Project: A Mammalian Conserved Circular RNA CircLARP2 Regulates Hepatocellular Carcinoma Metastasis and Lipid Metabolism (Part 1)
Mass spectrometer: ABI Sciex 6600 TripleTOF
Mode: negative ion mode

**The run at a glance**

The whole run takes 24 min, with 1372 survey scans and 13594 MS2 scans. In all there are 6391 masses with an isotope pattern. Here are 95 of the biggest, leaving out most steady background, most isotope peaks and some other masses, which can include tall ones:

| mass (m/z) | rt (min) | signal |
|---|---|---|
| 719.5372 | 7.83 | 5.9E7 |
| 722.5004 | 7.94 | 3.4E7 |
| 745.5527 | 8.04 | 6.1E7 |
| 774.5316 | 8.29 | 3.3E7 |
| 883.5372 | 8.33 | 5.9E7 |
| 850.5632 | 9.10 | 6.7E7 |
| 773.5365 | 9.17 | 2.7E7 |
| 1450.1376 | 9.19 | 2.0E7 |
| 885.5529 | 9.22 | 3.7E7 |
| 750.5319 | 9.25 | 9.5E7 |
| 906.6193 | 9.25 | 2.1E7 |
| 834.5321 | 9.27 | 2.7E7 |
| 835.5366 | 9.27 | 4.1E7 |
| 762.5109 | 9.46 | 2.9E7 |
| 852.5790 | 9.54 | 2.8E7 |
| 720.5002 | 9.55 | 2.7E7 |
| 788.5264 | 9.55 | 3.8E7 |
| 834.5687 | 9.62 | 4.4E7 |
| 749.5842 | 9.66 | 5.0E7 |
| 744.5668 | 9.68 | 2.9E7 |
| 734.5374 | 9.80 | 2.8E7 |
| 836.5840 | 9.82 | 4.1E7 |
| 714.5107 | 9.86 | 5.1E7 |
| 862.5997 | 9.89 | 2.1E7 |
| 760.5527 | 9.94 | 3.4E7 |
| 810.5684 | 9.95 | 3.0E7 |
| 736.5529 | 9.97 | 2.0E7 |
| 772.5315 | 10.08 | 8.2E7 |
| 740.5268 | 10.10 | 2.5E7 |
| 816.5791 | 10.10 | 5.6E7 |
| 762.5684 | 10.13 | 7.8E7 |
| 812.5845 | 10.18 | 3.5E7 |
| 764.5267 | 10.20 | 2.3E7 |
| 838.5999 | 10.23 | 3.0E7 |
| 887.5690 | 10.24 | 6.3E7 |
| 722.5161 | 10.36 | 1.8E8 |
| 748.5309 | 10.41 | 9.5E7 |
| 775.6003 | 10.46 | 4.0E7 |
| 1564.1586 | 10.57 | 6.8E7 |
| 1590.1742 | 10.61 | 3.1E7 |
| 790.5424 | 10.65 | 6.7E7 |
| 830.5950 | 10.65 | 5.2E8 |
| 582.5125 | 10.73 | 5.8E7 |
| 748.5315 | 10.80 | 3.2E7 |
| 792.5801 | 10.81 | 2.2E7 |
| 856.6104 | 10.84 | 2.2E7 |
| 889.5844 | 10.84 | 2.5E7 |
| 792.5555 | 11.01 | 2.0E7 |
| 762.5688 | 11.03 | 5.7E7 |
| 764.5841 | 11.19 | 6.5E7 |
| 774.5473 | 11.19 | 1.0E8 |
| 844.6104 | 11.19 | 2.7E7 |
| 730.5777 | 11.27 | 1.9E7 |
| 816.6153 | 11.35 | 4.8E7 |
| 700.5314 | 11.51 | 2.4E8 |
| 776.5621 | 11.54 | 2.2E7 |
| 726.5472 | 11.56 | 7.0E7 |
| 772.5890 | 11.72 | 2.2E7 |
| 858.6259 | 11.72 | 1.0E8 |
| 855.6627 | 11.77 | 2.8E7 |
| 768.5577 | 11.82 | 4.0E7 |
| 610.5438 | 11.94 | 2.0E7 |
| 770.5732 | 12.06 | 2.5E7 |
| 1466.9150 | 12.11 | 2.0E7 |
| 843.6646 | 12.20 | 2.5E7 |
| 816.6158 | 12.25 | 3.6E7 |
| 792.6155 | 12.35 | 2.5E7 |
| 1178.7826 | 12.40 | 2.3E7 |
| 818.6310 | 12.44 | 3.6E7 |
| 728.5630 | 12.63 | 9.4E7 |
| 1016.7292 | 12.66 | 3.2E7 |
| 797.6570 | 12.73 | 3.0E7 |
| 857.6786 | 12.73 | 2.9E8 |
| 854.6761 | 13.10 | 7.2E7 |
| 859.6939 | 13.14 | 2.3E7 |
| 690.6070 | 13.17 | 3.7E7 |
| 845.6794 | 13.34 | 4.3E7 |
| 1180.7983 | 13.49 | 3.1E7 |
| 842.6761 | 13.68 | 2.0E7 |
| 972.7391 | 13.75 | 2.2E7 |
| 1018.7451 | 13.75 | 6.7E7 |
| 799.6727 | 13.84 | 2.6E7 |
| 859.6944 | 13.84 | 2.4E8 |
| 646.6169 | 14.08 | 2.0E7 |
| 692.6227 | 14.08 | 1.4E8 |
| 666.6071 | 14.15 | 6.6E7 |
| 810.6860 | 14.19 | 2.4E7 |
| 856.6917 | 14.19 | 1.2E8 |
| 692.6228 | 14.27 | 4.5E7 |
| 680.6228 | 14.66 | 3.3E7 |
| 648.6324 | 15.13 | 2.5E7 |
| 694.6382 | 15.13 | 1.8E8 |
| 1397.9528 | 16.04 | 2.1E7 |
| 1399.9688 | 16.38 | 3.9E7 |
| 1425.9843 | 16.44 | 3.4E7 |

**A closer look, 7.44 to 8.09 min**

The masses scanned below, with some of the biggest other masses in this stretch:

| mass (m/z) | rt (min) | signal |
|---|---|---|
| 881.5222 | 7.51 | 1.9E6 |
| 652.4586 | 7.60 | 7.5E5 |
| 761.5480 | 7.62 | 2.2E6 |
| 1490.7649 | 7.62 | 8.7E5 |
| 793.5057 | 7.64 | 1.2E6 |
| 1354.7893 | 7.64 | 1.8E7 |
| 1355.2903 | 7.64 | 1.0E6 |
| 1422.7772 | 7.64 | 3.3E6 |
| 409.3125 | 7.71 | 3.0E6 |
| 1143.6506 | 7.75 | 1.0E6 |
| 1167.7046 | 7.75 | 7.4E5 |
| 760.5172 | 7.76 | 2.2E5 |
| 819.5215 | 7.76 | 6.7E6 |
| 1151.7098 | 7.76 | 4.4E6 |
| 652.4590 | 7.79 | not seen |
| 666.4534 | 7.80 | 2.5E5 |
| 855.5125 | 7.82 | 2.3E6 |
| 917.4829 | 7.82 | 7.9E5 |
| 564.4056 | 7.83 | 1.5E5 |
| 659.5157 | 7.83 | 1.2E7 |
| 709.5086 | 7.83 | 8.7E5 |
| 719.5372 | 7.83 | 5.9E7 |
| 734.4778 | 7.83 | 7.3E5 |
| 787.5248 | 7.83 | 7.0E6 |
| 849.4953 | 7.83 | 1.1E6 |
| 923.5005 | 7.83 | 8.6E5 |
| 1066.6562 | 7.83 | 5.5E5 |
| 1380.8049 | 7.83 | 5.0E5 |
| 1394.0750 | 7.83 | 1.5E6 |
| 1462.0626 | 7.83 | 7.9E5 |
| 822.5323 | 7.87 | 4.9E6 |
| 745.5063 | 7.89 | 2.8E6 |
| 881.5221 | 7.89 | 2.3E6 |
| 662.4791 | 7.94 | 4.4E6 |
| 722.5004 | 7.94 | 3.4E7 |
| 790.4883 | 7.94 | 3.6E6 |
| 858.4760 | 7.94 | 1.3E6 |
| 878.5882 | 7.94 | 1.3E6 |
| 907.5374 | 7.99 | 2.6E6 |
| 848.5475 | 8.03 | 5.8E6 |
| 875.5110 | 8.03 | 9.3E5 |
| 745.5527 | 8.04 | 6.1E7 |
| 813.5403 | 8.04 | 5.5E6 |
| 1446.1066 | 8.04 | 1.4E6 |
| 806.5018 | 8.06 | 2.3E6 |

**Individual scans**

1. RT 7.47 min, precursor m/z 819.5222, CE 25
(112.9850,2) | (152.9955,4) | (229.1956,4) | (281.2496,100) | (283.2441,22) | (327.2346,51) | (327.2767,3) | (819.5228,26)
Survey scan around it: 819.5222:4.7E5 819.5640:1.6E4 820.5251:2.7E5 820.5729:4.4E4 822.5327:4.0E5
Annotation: Level 3: PG 18:1_22:6 | C46H77O10P | [M-H]-.
Peak assignments:
  152.9955 = C3H6O5P-
  281.2496 = C18H33O2-
  283.2441 = C21H31-
  327.2346 = C22H31O2-
  819.5228 = C46H76O10P- precursor

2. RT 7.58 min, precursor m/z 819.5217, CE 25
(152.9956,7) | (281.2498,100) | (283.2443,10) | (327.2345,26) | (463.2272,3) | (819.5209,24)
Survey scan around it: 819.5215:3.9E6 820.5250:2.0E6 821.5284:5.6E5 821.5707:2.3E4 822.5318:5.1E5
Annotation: [M-H]- of PG 18:1_22:6, C46H77O10P (rule-based lipid annotation).
Peak assignments:
  152.9956 = C3H6O5P-
  281.2498 = C18H33O2-
  283.2443 = C21H31-
  327.2345 = C22H31O2-
  819.5209 = C46H76O10P- precursor

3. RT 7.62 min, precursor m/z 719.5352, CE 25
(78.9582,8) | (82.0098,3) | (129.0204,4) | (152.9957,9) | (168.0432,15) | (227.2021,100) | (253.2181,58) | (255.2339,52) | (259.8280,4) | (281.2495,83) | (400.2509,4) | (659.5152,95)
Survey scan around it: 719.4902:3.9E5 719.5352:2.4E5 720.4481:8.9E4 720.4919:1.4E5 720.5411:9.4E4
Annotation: Ion formula probably C38H76N2O8P-. Estimated probability 0.83. The spectrum may be mixed.
Peak assignments:
  152.9957 = C3H6O5P-
  168.0432 = C4H11NO4P-
  227.2021 = C14H27O2-
  253.2181 = C16H29O2-
  255.2339 = C16H31O2-
  281.2495 = C18H33O2-
  659.5152 = C36H72N2O6P- (loss of C2H4O2)

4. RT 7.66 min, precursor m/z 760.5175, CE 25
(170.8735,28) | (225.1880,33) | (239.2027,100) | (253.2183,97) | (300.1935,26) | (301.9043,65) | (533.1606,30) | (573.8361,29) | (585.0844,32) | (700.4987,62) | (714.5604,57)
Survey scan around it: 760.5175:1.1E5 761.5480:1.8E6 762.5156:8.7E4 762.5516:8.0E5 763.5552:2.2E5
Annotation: Ion formula probably C40H75NO10P-.

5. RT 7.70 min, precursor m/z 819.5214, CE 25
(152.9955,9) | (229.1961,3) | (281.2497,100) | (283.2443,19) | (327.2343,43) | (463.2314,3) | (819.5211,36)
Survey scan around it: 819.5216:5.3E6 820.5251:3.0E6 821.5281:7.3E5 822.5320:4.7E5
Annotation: PG 18:1_22:6, C46H77O10P, [M-H]-; phosphatidylglycerol (or its isomer BMP) by its class-specific fragments.
Peak assignments:
  152.9955 = C3H6O5P-
  281.2497 = C18H33O2-
  283.2443 = C21H31-
  327.2343 = C22H31O2-
  819.5211 = C46H76O10P- precursor

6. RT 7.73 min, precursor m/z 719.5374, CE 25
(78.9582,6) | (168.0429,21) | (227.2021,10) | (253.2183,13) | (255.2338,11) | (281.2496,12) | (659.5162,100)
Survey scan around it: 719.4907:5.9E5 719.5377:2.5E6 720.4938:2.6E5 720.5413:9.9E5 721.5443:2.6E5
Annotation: SM 32:1;O2, C37H75N2O6P, [M+HCOO]-; sphingomyelin by its class-specific fragments.
Peak assignments:
  168.0429 = C4H11NO4P-
  227.2021 = C14H27O2-
  253.2183 = C16H29O2-
  255.2338 = C16H31O2-
  281.2496 = C18H33O2-
  659.5162 = C36H72N2O6P- (loss of C2H4O2)

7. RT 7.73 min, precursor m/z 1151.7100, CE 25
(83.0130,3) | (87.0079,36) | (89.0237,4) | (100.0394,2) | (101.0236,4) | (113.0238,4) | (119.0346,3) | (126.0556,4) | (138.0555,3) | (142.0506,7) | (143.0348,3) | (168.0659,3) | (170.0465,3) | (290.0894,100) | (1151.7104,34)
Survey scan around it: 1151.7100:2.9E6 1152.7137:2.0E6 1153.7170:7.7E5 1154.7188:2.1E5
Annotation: Ion C57H103N2O21-, likely [M-H]- of C57H104N2O21; structure open. Estimated probability 0.95. Class: Sphingolipids.
Peak assignments:
  126.0556 = C6H8NO2-
  142.0506 = C6H8NO3-
  290.0894 = C11H16NO8-
  1151.7104 = C57H103N2O21- precursor

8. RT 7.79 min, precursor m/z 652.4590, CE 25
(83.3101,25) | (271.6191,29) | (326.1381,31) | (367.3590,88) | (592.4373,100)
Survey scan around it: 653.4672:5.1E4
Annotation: The ion is C33H67NO9P-. Estimated probability 0.95.
Peak assignments:
  326.1381 = C12H25NO7P-
  367.3590 = C24H47O2-
  592.4373 = C31H63NO7P- (loss of C2H4O2)

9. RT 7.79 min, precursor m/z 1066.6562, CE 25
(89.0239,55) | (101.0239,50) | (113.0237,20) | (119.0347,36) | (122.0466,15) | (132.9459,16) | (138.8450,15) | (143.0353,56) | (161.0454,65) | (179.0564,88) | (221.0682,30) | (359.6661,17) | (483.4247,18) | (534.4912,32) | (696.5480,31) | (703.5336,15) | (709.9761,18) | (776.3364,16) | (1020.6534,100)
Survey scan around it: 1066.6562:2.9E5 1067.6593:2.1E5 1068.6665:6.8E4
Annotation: The ion is C53H96NO20-. Estimated probability 0.97.
Peak assignments:
  89.0239 = C3H5O3-
  101.0239 = C4H5O3-
  119.0347 = C4H7O4-
  122.0466 = C3H8NO4-
  143.0353 = C6H7O4-
  161.0454 = C6H9O5-
  179.0564 = C6H11O6-
  221.0682 = C8H13O7-
  1020.6534 = C52H94NO18- (loss of CH2O2)

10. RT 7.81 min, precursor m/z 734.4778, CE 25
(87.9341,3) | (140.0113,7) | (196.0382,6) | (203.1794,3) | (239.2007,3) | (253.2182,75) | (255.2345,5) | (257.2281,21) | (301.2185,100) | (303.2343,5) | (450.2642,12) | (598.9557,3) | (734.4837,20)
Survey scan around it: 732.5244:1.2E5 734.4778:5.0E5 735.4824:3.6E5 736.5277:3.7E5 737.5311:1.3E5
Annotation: Fragments are those of a phosphatidylethanolamine. Mass fits PE 16:1_20:5, C41H70NO8P, as [M-H]-. Double-bond positions are not determined.
Peak assignments:
  140.0113 = C2H7NO4P-
  196.0382 = C5H11NO5P-
  253.2182 = C16H29O2-
  255.2345 = C16H31O2-
  257.2281 = C19H29-
  301.2185 = C20H29O2-
  303.2343 = C20H31O2-
  450.2642 = C21H41NO7P-
  734.4837 = C41H69NO8P- precursor

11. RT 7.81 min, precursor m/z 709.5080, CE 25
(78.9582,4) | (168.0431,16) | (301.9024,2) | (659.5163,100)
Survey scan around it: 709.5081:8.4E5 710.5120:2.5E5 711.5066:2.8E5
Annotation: Comes out with scan 6, and together they fit one molecule, C37H75N2O6P, as [M+HCOO]- there and [M+Cl]- here. So this ion is probably C37H75ClN2O6P-.

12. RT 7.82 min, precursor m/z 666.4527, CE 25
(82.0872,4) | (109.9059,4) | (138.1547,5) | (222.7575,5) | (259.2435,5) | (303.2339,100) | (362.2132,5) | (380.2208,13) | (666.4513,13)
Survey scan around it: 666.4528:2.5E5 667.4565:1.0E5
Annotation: Ion C37H65NO7P-, likely [M-H]- of C37H66NO7P; structure open. Estimated probability 0.97. Class: Glycerophospholipids.
Peak assignments:
  259.2435 = C19H31-
  303.2339 = C20H31O2-
  362.2132 = C24H28NO2-
  380.2208 = C17H35NO6P-
  666.4513 = C37H65NO7P- precursor

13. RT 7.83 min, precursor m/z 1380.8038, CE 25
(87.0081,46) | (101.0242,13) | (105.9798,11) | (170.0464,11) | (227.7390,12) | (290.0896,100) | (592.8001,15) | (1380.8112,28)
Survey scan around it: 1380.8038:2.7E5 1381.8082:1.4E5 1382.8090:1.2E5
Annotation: Ion formula probably C67H118N3O26-. A better scan would help confirm this. Estimated probability 0.70.
Peak assignments:
  101.0242 = C4H5O3-
  170.0464 = C7H8NO4-
  290.0896 = C11H16NO8-
  1380.8112 = C67H118N3O26- precursor
Ranked candidates for C67H119N3O26 [M-H]-:
  0.19 GM2 d18:1/18:1, CCCCCCCCC=CCCCCCCCC(=O)NC(COC1OC(CO)C(OC2OC(CO)C(OC3OC(CO)C(O)C(O)C3NC(C)=O)C(OC3(C(=O)O)CC(O)C(NC(C)=O)C(C(O)C(O)CO)O3)C2O)C(O)C1O)C(O)C=CCCCCCCCCCCCCC
  0.07 GM2 d20:0/16:2, CCCC=CCC=CCCCCCCCC(=O)NC(COC1OC(CO)C(OC2OC(CO)C(OC3OC(CO)C(O)C(O)C3NC(C)=O)C(OC3(C(=O)O)CC(O)C(NC(C)=O)C(C(O)C(O)CO)O3)C2O)C(O)C1O)C(O)CCCCCCCCCCCCCCCCC
  0.04 GM2 d18:0/18:2, CCCCCC=CCC=CCCCCCCCC(=O)NC(COC1OC(CO)C(OC2OC(CO)C(OC3OC(CO)C(O)C(O)C3NC(C)=O)C(OC3(C(=O)O)CC(O)C(NC(C)=O)C(C(O)C(O)CO)O3)C2O)C(O)C1O)C(O)CCCCCCCCCCCCCCC
  0.03 GM2 d20:1/16:1, CCCCCCC=CCCCCCCCC(=O)NC(COC1OC(CO)C(OC2OC(CO)C(OC3OC(CO)C(O)C(O)C3NC(C)=O)C(OC3(C(=O)O)CC(O)C(NC(C)=O)C(C(O)C(O)CO)O3)C2O)C(O)C1O)C(O)C=CCCCCCCCCCCCCCCC
  0.67 not listed

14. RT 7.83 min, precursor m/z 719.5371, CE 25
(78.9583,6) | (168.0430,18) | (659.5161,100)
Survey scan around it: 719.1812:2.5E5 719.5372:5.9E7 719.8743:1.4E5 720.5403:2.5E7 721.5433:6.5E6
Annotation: Probably SM 32:1;O2, C37H75N2O6P, as [M+HCOO]-. Estimated probability 0.87.
Peak assignments:
  168.0430 = C4H11NO4P-
  659.5161 = C36H72N2O6P- (loss of C2H4O2)

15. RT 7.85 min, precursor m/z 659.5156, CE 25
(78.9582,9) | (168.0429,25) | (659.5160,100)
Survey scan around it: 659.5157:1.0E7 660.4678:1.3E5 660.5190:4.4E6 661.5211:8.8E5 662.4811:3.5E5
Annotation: Comes out with scan 6, which has this ion among its fragments, so it may be a piece formed before the scan. Going by this scan only: Ion C36H72N2O6P-, likely [M-H]- of C36H73N2O6P; structure open. Estimated probability 0.98.
Peak assignments:
  168.0429 = C4H11NO4P-
  659.5160 = C36H72N2O6P- precursor

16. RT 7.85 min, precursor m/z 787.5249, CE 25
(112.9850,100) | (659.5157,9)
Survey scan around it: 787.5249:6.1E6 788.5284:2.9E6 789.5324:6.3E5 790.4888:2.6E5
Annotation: Elutes with scan 6, and together they fit one molecule, C37H75N2O6P, as [M+HCOO]- there and [M+HCOO+HCOONa]- here. So this ion is probably C39H77N2NaO10P-.

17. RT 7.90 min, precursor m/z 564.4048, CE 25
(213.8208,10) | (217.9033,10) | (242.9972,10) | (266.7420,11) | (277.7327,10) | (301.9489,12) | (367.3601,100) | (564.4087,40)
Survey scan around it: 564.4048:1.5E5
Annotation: Probably LPE 24:0, C29H60NO7P, as [M-H]-. A better scan would help confirm this. Estimated probability 0.76.
Peak assignments:
  367.3601 = C24H47O2-
  564.4087 = C29H59NO7P- precursor

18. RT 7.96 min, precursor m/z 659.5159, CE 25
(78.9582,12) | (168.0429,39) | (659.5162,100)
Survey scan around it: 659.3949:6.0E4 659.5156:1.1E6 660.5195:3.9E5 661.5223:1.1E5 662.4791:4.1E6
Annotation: This mass peaks at the same time as that of scan 6, which has this ion among its fragments, so it may be a piece formed before the scan. From this scan alone: Probably SM 31:1;O2, C36H73N2O6P, as [M-H]-. Estimated probability 0.72.
Peak assignments:
  168.0429 = C4H11NO4P-
  659.5162 = C36H72N2O6P- precursor

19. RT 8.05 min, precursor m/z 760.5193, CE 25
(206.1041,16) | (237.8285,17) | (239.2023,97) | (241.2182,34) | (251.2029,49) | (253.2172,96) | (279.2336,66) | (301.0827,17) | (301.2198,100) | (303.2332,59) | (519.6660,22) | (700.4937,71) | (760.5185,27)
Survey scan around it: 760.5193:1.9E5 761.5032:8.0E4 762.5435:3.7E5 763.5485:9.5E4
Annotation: The ion is C40H75NO10P-. Estimated probability 0.94.
Peak assignments:
  206.1041 = C8H16NO5-
  239.2023 = C15H27O2-
  241.2182 = C15H29O2-
  251.2029 = C16H27O2-
  253.2172 = C16H29O2-
  279.2336 = C18H31O2-
  303.2332 = C20H31O2-
  700.4937 = C38H71NO8P- (loss of C2H4O2)
  760.5185 = C40H75NO10P- precursor

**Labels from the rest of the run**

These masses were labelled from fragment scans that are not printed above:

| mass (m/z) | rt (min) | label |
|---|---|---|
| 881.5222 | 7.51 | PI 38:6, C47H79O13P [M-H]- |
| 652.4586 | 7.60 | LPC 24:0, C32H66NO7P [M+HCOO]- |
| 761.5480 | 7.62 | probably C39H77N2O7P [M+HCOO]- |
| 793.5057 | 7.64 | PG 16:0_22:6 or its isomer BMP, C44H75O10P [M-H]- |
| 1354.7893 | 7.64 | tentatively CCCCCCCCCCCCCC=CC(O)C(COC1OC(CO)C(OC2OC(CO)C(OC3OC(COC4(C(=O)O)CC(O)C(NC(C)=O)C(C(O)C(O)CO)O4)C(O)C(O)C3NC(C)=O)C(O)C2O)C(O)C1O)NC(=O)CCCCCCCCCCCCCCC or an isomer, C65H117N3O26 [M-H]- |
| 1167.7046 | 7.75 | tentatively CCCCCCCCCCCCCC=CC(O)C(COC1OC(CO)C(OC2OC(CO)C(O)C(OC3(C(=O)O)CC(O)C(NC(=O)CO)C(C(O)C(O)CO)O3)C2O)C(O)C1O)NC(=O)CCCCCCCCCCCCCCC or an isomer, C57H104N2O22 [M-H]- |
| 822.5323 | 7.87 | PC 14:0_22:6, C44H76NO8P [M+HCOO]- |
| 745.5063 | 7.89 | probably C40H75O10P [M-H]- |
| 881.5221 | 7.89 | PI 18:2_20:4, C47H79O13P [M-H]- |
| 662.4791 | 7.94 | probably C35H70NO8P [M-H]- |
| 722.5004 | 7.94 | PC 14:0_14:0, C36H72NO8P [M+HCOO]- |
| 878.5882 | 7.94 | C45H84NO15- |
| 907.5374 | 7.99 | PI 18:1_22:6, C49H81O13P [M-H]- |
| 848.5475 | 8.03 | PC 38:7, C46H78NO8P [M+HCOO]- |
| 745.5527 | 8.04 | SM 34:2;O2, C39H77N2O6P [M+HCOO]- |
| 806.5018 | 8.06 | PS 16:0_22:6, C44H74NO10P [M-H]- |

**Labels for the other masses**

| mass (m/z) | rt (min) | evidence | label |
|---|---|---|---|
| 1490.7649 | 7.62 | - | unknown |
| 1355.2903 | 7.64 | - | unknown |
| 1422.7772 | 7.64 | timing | probably [M-H+HCOONa]- of the molecule that gives 1354.7893 (C65H117N3O26) |
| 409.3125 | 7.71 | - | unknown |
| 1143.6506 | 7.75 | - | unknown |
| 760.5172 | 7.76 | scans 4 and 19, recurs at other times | tentatively C40H75NO10P- (perhaps background, or a peak's tail) |
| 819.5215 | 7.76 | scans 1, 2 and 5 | PG 18:1_22:6 or its isomer BMP, C46H77O10P [M-H]- |
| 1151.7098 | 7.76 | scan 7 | probably C57H104N2O21 [M-H]- |
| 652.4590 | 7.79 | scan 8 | C33H67NO9P- (not in the survey scan, so doubtful) |
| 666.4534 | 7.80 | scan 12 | probably C37H66NO7P [M-H]- |
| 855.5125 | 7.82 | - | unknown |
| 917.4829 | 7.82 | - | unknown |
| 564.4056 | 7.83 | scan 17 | likely LPE 24:0, C29H60NO7P [M-H]- |
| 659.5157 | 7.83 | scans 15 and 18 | likely SM 31:1;O2, C36H73N2O6P [M-H]- |
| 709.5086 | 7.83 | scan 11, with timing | probably [M+Cl]- of the molecule that gives 719.5372 (SM 32:1;O2) |
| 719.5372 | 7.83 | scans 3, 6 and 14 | SM 32:1;O2, C37H75N2O6P [M+HCOO]- |
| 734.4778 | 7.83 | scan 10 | PE 16:1_20:5, C41H70NO8P [M-H]- |
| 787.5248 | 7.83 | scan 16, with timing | probably [M+HCOO+HCOONa]- of the molecule that gives 719.5372 (SM 32:1;O2) |
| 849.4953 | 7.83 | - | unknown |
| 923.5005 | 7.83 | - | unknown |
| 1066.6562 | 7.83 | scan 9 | C53H96NO20- |
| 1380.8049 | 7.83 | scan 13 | tentatively C67H118N3O26- |
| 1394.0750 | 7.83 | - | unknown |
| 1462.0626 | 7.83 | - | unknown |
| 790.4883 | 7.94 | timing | probably [M+HCOO+HCOONa]- of the molecule that gives 722.5004 (PC 14:0_14:0) |
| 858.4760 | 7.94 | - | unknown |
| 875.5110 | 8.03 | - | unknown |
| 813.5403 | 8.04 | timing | probably [M+HCOO+HCOONa]- of the molecule that gives 745.5527 (SM 34:2;O2) |
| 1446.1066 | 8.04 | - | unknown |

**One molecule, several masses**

- At 7.64 min, 2 masses probably come from one molecule, tentatively CCCCCCCCCCCCCC=CC(O)C(COC1OC(CO)C(OC2OC(CO)C(OC3OC(COC4(C(=O)O)CC(O)C(NC(C)=O)C(C(O)C(O)CO)O4)C(O)C(O)C3NC(C)=O)C(O)C2O)C(O)C1O)NC(=O)CCCCCCCCCCCCCCC or an isomer (C65H117N3O26): 1354.7893 [M-H]- and 1422.7772 [M-H+HCOONa]-.
- At 7.83 min, 3 masses probably come from one molecule, SM 32:1;O2 (C37H75N2O6P): 719.5372 [M+HCOO]-, 709.5086 [M+Cl]- and 787.5248 [M+HCOO+HCOONa]-.
- At 7.94 min, 2 masses probably come from one molecule, PC 14:0_14:0 (C36H72NO8P): 722.5004 [M+HCOO]- and 790.4883 [M+HCOO+HCOONa]-.
- At 8.04 min, 2 masses probably come from one molecule, SM 34:2;O2 (C39H77N2O6P): 745.5527 [M+HCOO]- and 813.5403 [M+HCOO+HCOONa]-.